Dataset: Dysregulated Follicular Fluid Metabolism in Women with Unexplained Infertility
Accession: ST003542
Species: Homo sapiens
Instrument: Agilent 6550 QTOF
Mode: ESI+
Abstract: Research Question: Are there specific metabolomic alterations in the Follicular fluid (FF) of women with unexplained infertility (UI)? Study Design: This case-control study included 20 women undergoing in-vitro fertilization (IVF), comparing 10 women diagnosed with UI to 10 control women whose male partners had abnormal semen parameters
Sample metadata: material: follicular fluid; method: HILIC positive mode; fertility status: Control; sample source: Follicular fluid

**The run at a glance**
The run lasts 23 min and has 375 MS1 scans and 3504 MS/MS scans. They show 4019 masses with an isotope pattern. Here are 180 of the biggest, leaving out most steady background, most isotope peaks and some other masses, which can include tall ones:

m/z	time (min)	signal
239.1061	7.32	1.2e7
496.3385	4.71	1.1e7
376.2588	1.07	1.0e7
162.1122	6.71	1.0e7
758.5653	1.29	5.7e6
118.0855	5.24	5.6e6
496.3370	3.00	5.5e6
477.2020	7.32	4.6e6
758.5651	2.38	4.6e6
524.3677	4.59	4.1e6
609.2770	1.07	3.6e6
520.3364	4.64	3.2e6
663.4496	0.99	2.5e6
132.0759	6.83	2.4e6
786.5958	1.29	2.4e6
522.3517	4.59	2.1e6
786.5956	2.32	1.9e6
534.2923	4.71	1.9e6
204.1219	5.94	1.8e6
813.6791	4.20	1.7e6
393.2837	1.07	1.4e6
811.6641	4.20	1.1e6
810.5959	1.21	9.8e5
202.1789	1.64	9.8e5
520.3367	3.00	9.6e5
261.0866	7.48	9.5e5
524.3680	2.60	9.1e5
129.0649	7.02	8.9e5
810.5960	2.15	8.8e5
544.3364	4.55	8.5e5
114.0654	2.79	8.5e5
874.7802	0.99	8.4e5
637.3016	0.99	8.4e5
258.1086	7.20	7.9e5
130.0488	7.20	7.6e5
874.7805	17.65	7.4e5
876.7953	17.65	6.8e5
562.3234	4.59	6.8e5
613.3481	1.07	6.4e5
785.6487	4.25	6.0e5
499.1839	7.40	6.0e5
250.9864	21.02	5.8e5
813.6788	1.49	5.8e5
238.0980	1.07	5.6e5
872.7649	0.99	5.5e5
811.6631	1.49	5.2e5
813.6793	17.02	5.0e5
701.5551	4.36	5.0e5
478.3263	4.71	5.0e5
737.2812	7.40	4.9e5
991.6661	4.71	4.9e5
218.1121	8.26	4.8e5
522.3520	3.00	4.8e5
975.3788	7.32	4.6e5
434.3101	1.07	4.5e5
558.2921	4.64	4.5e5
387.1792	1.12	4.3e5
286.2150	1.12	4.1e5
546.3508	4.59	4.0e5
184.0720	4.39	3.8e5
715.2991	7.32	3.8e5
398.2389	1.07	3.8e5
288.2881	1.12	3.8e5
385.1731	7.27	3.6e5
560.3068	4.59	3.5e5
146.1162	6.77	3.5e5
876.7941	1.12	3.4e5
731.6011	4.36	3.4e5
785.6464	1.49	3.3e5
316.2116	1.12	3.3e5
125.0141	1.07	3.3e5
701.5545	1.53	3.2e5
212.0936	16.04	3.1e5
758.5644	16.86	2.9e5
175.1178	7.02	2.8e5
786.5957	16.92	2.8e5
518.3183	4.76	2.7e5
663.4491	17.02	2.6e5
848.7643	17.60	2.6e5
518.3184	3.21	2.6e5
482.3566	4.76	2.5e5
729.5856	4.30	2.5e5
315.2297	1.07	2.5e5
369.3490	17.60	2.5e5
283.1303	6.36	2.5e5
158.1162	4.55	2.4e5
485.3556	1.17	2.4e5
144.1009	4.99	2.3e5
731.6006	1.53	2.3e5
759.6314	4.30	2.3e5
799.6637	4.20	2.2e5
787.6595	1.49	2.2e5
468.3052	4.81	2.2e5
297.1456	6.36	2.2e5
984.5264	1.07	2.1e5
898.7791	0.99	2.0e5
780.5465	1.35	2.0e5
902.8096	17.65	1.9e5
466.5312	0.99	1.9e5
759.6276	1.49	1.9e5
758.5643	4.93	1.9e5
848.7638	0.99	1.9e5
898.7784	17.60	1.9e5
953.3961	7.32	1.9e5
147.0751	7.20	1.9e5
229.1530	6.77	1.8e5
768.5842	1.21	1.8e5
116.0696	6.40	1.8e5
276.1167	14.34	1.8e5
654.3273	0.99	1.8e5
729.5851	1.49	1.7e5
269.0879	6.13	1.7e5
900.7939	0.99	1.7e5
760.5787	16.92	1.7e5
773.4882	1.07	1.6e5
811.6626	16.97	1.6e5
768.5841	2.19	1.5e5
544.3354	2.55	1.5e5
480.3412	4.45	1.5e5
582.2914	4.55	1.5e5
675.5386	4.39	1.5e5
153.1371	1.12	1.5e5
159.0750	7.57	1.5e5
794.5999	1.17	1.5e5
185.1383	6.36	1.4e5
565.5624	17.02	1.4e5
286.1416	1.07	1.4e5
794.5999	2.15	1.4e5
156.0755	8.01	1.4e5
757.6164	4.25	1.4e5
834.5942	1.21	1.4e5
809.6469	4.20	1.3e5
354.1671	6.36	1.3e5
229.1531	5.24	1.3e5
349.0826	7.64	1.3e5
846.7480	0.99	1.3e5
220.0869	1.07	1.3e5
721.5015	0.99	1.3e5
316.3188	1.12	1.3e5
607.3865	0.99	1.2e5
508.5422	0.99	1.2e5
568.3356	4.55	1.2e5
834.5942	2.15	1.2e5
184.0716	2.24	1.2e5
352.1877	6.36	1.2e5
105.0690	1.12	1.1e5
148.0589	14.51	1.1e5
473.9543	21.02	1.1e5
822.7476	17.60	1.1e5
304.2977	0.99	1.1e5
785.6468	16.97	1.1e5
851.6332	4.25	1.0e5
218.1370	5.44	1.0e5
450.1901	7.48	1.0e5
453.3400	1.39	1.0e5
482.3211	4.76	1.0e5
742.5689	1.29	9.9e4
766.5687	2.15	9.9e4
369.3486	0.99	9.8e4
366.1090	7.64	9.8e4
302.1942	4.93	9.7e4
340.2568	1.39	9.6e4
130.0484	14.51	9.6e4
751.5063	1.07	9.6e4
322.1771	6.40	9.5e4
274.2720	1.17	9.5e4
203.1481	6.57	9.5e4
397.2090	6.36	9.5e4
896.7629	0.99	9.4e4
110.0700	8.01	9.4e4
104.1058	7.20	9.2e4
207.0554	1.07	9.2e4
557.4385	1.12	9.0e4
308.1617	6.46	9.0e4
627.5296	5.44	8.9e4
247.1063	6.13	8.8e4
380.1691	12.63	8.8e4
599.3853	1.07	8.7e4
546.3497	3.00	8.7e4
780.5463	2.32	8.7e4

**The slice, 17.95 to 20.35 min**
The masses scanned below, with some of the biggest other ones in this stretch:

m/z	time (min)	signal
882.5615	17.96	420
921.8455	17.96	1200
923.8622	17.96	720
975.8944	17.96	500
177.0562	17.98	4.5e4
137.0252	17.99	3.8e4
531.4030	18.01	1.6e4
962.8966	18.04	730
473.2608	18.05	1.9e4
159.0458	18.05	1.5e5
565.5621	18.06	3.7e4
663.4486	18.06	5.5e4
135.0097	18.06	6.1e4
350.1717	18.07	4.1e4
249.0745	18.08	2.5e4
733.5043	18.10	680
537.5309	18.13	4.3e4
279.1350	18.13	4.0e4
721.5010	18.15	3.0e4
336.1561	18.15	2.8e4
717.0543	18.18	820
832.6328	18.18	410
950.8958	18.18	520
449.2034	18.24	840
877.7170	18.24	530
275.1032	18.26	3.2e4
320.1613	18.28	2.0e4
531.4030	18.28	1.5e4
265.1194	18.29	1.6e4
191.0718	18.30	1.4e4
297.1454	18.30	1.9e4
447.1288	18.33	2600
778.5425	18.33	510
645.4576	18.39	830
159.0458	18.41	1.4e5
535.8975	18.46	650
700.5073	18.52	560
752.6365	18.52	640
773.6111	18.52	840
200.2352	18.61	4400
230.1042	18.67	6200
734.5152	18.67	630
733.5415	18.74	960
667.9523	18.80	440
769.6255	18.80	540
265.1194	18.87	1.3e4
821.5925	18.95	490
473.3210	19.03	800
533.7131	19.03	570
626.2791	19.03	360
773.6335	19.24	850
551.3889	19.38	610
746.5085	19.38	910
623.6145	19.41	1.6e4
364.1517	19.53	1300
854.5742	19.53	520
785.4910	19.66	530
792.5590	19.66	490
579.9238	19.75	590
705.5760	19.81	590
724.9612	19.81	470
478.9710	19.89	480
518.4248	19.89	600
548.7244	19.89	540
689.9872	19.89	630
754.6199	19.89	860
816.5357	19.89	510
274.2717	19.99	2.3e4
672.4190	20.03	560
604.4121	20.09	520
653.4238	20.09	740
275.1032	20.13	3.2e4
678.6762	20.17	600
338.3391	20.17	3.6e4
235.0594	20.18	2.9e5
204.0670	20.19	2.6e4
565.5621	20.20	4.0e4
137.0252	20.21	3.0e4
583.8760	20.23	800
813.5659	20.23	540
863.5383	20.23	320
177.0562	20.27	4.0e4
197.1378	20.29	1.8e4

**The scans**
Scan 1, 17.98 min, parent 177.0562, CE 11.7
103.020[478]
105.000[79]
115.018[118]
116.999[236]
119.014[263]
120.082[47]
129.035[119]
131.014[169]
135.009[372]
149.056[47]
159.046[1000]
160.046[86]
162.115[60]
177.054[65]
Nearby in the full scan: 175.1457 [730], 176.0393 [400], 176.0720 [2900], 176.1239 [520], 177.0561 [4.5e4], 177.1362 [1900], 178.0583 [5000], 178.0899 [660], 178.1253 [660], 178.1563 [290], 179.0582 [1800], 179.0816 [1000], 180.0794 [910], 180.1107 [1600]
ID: Reads as aluminium adduct ion (AlC5H12NO4+). Confidence 0.73.

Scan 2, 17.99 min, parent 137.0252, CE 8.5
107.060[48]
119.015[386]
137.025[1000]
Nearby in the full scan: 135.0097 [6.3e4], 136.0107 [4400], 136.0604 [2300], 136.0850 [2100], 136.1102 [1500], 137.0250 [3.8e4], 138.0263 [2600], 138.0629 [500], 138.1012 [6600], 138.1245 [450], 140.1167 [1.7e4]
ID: C4H9O3S+; most likely C4H8O3S as [M+H]+. No structure assigned. This scan alone may not settle the call. Confidence 0.75.
Fragment ions:
119.015 C4H7O2S+ (H2O lost)
137.025 precursor

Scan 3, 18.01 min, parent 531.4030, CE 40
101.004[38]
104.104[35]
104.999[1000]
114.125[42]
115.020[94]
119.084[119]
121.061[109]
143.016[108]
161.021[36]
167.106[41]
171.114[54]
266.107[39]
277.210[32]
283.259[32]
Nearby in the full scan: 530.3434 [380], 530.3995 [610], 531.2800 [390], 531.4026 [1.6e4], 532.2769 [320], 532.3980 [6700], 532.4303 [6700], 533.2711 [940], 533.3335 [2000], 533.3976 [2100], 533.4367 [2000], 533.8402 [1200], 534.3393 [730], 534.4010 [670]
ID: Ion formula probably C30H59O5S+. Confidence 0.75.
Fragment ions:
104.999 C3H5O2S+
115.020 C5H7OS+
119.084 C9H11+
143.016 C6H7O2S+
167.106 C10H15O2+

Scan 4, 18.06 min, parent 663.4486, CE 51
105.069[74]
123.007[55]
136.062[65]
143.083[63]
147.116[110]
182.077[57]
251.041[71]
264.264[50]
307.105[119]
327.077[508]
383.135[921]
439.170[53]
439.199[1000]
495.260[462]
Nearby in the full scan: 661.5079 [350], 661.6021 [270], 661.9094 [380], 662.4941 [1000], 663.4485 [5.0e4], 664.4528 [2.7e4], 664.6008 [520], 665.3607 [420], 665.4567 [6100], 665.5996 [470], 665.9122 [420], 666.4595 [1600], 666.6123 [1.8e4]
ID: [M+H]+ of C42H63O4P, probably Tris(2,4-di-tert-butylphenyl)phosphate, CC(C)(C)c1ccc(OP(=O)(Oc2ccc(C(C)(C)C)cc2C(C)(C)C)Oc2ccc(C(C)(C)C)cc2C(C)(C)C)c(C(C)(C)C)c1. This scan alone may not settle the call. Confidence 0.77.
Chance of each structure for C42H63O4P [M+H]+:
Tris(2,4-di-tert-butylphenyl)phosphate, CC(C)(C)c1ccc(OP(=O)(Oc2ccc(C(C)(C)C)cc2C(C)(C)C)Oc2ccc(C(C)(C)C)cc2C(C)(C)C)c(C(C)(C)C)c1: 0.77
tris(3,5-ditert-butylphenyl) phosphate, CC(C)(C)c1cc(OP(=O)(Oc2cc(C(C)(C)C)cc(C(C)(C)C)c2)Oc2cc(C(C)(C)C)cc(C(C)(C)C)c2)cc(C(C)(C)C)c1: 0.03
something else: 0.20
Fragment ions:
105.069 C8H9+
147.116 C11H15+
307.105 C16H20O4P+
439.199 C26H32O4P+
495.260 C30H40O4P+

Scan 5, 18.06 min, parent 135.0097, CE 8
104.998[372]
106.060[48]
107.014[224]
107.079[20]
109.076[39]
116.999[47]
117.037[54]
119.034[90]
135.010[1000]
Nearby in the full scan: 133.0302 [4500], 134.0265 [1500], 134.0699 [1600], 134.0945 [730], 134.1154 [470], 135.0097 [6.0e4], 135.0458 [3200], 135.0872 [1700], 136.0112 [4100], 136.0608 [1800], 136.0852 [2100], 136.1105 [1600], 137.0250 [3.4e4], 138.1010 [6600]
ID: Mass differences fit H2O to 116.999, CO to 107.014, CH2O to 104.998. No confident formula. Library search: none.

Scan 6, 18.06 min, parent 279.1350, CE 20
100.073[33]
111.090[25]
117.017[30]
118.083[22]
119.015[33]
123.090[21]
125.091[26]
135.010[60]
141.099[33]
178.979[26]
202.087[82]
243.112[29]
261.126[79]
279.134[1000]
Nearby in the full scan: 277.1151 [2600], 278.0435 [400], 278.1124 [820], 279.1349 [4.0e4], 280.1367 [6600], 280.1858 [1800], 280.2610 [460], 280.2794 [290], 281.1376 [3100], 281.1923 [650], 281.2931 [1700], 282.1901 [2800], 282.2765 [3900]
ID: No confident formula. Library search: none.

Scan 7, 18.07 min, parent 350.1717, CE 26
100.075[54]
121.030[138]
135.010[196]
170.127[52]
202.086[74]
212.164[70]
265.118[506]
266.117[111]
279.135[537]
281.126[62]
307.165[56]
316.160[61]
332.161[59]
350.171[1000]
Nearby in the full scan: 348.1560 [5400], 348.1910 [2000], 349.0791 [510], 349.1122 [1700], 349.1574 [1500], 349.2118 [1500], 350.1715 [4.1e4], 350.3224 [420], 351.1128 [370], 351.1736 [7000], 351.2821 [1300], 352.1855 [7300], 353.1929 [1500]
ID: Mass differences fit H2O to 332.161, HNCO to 307.165. By mass alone: 170.127 C8H16N3O+, 100.075 C5H10NO+. No confident formula. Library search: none.

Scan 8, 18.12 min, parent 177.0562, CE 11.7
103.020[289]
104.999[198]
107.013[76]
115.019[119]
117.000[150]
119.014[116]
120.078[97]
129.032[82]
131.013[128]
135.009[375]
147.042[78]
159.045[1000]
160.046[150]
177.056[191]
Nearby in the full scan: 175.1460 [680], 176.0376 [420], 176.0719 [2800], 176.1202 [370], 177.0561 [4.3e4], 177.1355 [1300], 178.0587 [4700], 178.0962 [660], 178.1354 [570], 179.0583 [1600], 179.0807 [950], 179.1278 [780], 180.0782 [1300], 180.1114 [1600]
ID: Reads as aluminium adduct ion (AlC5H12NO4+). Confidence 0.73.

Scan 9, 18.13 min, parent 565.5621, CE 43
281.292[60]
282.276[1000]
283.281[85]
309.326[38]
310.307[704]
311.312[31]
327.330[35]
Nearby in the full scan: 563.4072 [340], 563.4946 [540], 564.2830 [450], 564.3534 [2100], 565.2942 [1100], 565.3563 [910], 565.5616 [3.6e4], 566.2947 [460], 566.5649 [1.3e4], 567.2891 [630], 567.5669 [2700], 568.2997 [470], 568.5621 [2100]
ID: [M+H]+ of C36H72N2O2; probably N-[2-(hexadecanoylamino)ethyl]octadecanamide, CCCCCCCCCCCCCCCCCC(=O)NCCNC(=O)CCCCCCCCCCCCCCC or a near isomer. Confidence 0.72.
Fragment ions:
281.292 C18H37N2+
282.276 C18H36NO+
310.307 C20H40NO+

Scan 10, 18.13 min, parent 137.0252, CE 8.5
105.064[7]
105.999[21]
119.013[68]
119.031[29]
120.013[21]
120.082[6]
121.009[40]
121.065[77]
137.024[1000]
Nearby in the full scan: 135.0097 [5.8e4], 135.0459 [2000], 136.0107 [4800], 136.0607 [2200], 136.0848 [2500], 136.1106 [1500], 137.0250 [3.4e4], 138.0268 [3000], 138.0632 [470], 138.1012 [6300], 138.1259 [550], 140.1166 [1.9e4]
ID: Ion formula probably C4H9O3S+. This scan alone may not settle the call.

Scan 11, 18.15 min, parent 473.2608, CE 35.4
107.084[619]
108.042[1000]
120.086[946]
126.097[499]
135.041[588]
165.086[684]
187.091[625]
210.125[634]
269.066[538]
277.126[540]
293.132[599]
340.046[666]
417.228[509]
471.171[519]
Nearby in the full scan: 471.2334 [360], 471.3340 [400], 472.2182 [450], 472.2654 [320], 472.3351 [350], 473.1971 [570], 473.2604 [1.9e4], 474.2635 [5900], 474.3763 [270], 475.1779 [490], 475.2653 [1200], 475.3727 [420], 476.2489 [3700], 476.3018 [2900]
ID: By mass alone: 107.084 C8H11+. No confident formula. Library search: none.

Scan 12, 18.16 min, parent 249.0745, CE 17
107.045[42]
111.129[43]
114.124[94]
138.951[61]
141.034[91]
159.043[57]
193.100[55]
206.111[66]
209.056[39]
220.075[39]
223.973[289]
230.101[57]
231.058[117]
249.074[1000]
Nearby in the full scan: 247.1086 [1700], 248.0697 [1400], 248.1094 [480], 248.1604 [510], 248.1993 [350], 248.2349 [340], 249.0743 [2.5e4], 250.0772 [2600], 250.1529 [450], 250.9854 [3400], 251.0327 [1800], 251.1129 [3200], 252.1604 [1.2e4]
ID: No confident formula. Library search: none.

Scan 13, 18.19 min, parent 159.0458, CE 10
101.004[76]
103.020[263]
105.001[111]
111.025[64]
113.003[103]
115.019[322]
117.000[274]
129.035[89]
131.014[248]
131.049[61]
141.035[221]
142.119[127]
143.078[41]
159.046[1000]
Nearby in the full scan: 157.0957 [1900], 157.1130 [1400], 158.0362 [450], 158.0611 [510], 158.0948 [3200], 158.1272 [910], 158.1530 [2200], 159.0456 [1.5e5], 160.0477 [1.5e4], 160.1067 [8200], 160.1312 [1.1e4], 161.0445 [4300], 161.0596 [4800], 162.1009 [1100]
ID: Mass differences fit H2O to 141.035, C2H4 to 131.014, C3H6 to 117.000, C2H6O to 113.003. No confident formula. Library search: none.

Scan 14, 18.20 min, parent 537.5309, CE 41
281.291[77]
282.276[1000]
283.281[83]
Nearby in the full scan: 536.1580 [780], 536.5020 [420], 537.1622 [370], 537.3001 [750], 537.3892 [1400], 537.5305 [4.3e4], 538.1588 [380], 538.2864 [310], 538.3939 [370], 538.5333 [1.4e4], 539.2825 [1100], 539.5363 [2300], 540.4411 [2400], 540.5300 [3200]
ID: [M+H]+ of C34H68N2O2; a weak lead is N-[2-(hexadecanoylamino)ethyl]hexadecanamide, CCCCCCCCCCCCCCCC(=O)NCCNC(=O)CCCCCCCCCCCCCCC or something close to it. Confidence 0.66. Likely class: Fatty Acyls.
Fragment ions:
282.276 C18H36NO+

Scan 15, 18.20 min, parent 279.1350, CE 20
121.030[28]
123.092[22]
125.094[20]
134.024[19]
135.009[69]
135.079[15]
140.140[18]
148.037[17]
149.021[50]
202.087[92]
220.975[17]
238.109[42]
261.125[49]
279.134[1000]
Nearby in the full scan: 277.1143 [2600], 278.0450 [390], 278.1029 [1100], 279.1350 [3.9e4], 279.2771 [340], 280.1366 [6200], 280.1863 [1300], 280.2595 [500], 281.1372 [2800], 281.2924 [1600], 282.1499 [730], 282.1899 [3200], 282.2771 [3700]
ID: Mass differences fit H2O to 261.125. By mass alone: 135.079 C9H11O+. No confident formula. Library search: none.

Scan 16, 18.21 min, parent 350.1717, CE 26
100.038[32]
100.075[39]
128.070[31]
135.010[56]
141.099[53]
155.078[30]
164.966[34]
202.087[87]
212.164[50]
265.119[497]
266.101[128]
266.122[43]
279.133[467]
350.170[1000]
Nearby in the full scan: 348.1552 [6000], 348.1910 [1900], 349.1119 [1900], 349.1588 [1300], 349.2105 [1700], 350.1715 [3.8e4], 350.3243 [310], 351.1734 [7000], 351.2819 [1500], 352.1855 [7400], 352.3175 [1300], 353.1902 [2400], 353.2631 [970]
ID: By mass alone: 100.075 C5H10NO+, 100.038 C4H6NO2+. No confident formula. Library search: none.

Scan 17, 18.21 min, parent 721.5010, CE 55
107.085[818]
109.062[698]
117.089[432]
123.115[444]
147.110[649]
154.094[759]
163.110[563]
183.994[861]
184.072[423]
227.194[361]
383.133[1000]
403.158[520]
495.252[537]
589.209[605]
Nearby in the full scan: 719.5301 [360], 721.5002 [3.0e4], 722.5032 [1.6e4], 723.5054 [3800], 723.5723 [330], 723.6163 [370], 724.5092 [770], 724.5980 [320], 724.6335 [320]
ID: By mass alone: 163.110 C11H15O+, 123.115 C9H15+. No confident formula. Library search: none.

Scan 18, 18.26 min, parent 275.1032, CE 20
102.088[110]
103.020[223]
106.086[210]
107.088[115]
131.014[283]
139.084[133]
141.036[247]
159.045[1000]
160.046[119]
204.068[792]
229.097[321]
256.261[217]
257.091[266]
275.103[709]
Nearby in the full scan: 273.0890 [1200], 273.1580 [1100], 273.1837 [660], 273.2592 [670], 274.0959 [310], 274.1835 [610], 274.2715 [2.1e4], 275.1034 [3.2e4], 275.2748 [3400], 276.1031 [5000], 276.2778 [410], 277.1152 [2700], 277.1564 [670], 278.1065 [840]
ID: Mass differences fit H2O to 257.091, CH2O2 to 229.097. By mass alone: 106.086 C4H12NO2+. No confident formula. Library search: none.

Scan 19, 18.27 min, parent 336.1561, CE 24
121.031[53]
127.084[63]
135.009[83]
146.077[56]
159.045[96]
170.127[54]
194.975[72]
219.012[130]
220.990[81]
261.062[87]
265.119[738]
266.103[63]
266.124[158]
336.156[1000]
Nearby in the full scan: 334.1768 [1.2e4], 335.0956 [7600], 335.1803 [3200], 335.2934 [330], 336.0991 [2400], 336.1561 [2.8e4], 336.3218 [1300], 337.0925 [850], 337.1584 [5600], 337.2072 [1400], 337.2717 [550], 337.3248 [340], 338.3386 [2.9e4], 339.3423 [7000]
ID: By mass alone: 170.127 C8H16N3O+. No confident formula. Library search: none.

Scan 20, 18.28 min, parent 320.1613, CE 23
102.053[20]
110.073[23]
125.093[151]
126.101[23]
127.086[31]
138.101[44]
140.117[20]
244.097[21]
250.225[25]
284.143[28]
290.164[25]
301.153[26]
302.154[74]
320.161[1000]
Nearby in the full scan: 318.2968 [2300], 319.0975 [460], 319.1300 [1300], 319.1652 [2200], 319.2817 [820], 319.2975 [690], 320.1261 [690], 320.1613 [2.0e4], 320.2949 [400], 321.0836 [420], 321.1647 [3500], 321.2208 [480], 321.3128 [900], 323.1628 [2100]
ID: By mass alone: 126.101 C6H12N3+, 102.053 C4H8NO2+. No confident formula. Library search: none.

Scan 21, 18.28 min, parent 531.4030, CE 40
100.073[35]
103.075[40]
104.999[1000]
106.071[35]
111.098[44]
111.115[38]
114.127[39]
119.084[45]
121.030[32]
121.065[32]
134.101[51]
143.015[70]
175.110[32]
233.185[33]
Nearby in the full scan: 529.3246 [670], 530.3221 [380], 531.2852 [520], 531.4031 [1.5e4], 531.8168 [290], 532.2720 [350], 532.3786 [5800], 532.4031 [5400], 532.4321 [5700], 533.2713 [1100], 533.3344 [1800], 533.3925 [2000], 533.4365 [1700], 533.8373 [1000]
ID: Tentative formulas, best first: C30H59O5S+ 0.23. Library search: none.

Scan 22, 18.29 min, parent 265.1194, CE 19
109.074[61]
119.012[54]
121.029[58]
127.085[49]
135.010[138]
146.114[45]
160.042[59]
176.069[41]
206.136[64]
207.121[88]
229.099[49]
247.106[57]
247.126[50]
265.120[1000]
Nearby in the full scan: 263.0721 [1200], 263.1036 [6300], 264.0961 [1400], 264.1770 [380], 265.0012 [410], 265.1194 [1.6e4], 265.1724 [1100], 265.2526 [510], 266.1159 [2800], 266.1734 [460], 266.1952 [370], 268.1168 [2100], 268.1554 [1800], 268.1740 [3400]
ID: Ion formula probably C10H21N2O4S+. This ion alone may not settle the call.

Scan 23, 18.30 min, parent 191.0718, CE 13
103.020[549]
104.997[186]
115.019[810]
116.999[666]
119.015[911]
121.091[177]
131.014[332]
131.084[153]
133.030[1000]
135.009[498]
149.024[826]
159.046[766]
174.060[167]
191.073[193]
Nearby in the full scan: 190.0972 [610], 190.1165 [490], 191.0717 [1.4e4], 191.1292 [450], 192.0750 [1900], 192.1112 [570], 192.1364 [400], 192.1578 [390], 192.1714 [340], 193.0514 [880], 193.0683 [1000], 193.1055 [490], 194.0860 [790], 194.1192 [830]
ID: Reads as iron adduct ion (FeC7H19O2+). This scan alone may not settle the call. Confidence 0.93.

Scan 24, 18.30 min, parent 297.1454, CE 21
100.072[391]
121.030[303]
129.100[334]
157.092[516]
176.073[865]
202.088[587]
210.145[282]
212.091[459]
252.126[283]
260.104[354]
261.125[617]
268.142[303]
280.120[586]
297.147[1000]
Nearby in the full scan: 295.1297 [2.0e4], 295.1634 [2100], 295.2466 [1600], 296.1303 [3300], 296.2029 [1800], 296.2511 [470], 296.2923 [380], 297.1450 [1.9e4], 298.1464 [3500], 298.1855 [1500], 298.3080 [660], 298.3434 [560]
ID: Mass differences fit 2 H2O to 261.125. Tentative formulas, best first: C11H25N2O5S+ 0.26. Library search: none.

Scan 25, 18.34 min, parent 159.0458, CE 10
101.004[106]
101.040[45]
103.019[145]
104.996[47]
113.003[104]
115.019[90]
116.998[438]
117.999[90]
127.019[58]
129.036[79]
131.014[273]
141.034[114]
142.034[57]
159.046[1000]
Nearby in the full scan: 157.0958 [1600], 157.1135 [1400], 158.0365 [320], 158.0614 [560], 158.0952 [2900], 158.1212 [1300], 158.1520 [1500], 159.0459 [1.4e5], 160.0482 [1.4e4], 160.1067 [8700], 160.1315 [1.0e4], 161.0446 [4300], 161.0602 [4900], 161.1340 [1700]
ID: Mass differences fit H2O to 141.034, C2H4 to 131.014, C3H6 to 116.998, C2H6O to 113.003. No confident formula. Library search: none.

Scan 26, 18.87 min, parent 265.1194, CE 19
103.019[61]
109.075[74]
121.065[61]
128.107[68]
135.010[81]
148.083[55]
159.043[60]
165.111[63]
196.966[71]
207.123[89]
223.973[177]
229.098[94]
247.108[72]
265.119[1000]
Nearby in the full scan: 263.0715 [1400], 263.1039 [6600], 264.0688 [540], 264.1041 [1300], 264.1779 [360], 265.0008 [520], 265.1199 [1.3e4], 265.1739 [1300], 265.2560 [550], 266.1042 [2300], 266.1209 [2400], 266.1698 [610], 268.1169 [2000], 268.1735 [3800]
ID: Ion formula probably C10H21N2O4S+. This ion alone may not settle the call.

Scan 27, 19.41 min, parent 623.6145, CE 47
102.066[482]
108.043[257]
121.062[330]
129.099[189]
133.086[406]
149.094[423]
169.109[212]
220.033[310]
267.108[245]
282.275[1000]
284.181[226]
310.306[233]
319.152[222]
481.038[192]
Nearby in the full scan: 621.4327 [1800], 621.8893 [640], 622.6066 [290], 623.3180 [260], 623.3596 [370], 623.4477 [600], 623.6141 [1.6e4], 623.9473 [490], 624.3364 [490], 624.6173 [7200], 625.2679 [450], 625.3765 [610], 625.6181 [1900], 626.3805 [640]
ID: No confident formula. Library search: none.

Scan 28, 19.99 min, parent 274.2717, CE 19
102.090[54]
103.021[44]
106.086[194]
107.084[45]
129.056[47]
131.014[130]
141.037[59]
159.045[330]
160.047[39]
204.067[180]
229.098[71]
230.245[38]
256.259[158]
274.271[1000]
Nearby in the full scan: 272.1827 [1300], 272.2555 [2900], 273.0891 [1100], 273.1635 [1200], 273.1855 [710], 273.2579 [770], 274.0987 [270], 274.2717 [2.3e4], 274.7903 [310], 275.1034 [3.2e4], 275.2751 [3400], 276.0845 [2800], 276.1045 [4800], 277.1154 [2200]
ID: C16H36NO2+; most likely C16H35NO2 as [M+H]+. No structure assigned.

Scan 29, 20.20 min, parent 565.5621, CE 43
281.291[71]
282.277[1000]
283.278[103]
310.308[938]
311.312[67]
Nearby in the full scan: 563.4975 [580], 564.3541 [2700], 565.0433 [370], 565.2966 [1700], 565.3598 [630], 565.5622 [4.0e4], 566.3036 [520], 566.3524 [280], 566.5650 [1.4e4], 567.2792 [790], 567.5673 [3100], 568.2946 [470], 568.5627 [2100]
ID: [M+H]+ of C36H72N2O2; a weak lead is N-[2-(hexadecanoylamino)ethyl]octadecanamide, CCCCCCCCCCCCCCCCCC(=O)NCCNC(=O)CCCCCCCCCCCCCCC or something close to it. This scan alone may not settle the call. Confidence 0.61.
Fragment ions:
282.277 C18H36NO+
310.308 C20H40NO+

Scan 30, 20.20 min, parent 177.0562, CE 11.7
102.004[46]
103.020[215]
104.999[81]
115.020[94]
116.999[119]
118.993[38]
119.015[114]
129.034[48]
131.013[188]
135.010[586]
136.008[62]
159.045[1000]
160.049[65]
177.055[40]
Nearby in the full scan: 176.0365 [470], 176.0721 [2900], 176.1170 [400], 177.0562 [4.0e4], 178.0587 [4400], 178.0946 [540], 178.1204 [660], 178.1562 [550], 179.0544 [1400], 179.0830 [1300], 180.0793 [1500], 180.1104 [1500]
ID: Reads as aluminium adduct ion (AlC5H12NO4+). Confidence 0.73.

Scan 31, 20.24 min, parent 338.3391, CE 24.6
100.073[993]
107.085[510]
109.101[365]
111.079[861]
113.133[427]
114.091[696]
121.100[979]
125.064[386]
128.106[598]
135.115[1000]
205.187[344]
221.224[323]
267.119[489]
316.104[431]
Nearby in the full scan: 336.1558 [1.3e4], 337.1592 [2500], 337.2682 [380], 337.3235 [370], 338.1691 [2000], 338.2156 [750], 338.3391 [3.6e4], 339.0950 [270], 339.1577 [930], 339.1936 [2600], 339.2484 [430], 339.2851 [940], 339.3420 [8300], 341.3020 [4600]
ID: Composition C22H44NO+; not identified further. Much of the strong signal is not assigned to this ion.

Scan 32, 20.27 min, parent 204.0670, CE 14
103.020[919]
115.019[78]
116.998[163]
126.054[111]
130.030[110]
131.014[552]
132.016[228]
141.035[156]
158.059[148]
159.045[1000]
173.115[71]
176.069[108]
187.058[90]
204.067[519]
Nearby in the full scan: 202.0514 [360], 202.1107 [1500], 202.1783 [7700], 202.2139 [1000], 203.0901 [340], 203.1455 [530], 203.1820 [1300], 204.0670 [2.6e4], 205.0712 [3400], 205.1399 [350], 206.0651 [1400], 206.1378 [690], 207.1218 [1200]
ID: Mass differences fit CH3NO to 159.045. By mass alone: 126.054 C6H8NO2+. No confident formula. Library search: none.

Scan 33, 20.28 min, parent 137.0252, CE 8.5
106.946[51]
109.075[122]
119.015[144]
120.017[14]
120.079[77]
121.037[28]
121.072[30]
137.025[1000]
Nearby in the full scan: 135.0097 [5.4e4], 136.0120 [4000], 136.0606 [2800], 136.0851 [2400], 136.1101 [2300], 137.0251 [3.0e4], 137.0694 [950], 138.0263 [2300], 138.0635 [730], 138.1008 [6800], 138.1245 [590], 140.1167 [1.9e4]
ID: Ion formula probably C4H9O3S+. This scan alone may not settle the call.

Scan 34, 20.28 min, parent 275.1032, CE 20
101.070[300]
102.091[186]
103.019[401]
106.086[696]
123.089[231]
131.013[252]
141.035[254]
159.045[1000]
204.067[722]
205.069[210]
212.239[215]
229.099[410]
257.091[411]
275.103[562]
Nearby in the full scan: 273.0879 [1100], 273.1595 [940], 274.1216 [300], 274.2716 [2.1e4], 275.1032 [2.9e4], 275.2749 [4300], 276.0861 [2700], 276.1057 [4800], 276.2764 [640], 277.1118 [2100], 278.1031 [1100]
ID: Mass differences fit CH2O2 to 229.099. By mass alone: 106.086 C4H12NO2+, 101.070 C4H9N2O+. No confident formula. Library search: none.

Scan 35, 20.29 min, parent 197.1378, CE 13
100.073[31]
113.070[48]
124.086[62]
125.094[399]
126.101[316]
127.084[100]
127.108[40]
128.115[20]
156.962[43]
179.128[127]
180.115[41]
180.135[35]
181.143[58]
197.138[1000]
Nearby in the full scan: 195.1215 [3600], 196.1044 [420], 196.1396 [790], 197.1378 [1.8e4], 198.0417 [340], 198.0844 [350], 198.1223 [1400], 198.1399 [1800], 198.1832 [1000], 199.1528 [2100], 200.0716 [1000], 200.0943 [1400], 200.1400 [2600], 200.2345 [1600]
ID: Mass differences fit H2O to 179.128. By mass alone: 126.101 C6H12N3+, 124.086 C6H10N3+, 113.070 C5H9N2O+. No confident formula. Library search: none.

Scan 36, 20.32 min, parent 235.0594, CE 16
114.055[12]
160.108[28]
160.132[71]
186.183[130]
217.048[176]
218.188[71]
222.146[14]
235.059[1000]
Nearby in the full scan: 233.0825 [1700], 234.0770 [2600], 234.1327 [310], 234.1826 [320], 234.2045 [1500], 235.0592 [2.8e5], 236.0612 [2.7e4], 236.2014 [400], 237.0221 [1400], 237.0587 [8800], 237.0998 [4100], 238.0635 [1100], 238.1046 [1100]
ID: Mass differences fit H2O to 217.048. No confident formula. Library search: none.

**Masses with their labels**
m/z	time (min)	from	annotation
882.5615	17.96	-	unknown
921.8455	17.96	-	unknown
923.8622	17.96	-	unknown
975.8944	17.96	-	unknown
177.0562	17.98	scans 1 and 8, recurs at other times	probably an aluminium adduct ion (perhaps background, or a peak's tail)
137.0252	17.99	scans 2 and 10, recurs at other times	probably C4H8O3S [M+H]+ (perhaps background, or a peak's tail)
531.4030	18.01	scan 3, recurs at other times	tentatively C30H59O5S+ (perhaps background, or a peak's tail)
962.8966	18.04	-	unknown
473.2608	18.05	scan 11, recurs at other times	unknown (perhaps background, or a peak's tail)
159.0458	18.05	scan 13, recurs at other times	unknown (perhaps background, or a peak's tail)
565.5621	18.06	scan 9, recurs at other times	likely N-[2-(hexadecanoylamino)ethyl]octadecanamide or an isomer, C36H72N2O2 [M+H]+, usually a lab contaminant (perhaps background, or a peak's tail)
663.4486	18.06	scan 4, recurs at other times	likely Tris(2,4-di-tert-butylphenyl)phosphate, C42H63O4P [M+H]+, usually a lab contaminant (perhaps background, or a peak's tail)
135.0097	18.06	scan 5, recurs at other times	unknown (perhaps background, or a peak's tail)
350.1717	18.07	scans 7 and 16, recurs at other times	unknown (perhaps background, or a peak's tail)
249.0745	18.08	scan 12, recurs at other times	unknown (perhaps background, or a peak's tail)
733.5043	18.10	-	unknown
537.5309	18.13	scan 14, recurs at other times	tentatively N-[2-(hexadecanoylamino)ethyl]hexadecanamide or an isomer, C34H68N2O2 [M+H]+, usually a lab contaminant (perhaps background, or a peak's tail)
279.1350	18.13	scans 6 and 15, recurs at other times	unknown (perhaps background, or a peak's tail)
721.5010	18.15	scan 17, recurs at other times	unknown (perhaps background, or a peak's tail)
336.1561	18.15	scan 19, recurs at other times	unknown (perhaps background, or a peak's tail)
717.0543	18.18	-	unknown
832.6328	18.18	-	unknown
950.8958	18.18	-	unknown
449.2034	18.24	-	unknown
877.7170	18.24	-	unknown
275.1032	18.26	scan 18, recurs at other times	unknown (perhaps background, or a peak's tail)
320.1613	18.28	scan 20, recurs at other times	unknown (perhaps background, or a peak's tail)
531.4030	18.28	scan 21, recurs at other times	unknown (perhaps background, or a peak's tail)
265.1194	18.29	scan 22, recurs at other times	tentatively C10H21N2O4S+ (perhaps background, or a peak's tail)
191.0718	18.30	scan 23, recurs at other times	probably an iron adduct ion (perhaps background, or a peak's tail)
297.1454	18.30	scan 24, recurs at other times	unknown (perhaps background, or a peak's tail)
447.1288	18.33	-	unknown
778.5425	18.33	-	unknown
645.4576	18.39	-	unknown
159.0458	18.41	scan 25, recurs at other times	unknown (perhaps background, or a peak's tail)
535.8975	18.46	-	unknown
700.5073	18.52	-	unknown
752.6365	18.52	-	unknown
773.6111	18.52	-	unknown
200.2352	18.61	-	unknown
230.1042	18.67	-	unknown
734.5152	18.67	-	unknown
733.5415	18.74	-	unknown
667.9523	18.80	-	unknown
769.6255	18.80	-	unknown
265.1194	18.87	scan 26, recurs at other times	tentatively C10H21N2O4S+ (perhaps background, or a peak's tail)
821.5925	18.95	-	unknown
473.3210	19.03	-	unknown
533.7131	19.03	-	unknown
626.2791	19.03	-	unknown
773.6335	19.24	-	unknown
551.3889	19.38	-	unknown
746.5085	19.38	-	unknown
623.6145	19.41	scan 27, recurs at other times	unknown (perhaps background, or a peak's tail)
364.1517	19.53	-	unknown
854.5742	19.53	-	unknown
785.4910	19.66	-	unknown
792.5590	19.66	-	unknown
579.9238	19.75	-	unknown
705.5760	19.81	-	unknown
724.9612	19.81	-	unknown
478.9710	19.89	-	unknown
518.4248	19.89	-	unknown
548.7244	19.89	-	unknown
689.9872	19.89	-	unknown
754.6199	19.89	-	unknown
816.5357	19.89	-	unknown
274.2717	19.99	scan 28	probably C16H35NO2 [M+H]+
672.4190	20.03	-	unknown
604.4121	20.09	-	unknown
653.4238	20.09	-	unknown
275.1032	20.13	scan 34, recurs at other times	unknown (perhaps background, or a peak's tail)
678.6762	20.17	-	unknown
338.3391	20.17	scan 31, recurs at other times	probably C22H44NO+ (the spectrum may be mixed) (perhaps background, or a peak's tail)
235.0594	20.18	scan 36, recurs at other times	unknown (perhaps background, or a peak's tail)
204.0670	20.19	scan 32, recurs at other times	unknown (perhaps background, or a peak's tail)
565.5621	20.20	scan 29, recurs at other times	tentatively N-[2-(hexadecanoylamino)ethyl]octadecanamide or an isomer, C36H72N2O2 [M+H]+, usually a lab contaminant (perhaps background, or a peak's tail)
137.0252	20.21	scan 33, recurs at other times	tentatively C4H9O3S+ (perhaps background, or a peak's tail)
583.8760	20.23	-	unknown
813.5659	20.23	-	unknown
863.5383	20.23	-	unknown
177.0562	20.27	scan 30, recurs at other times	probably an aluminium adduct ion (perhaps background, or a peak's tail)
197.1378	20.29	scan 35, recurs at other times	unknown (perhaps background, or a peak's tail)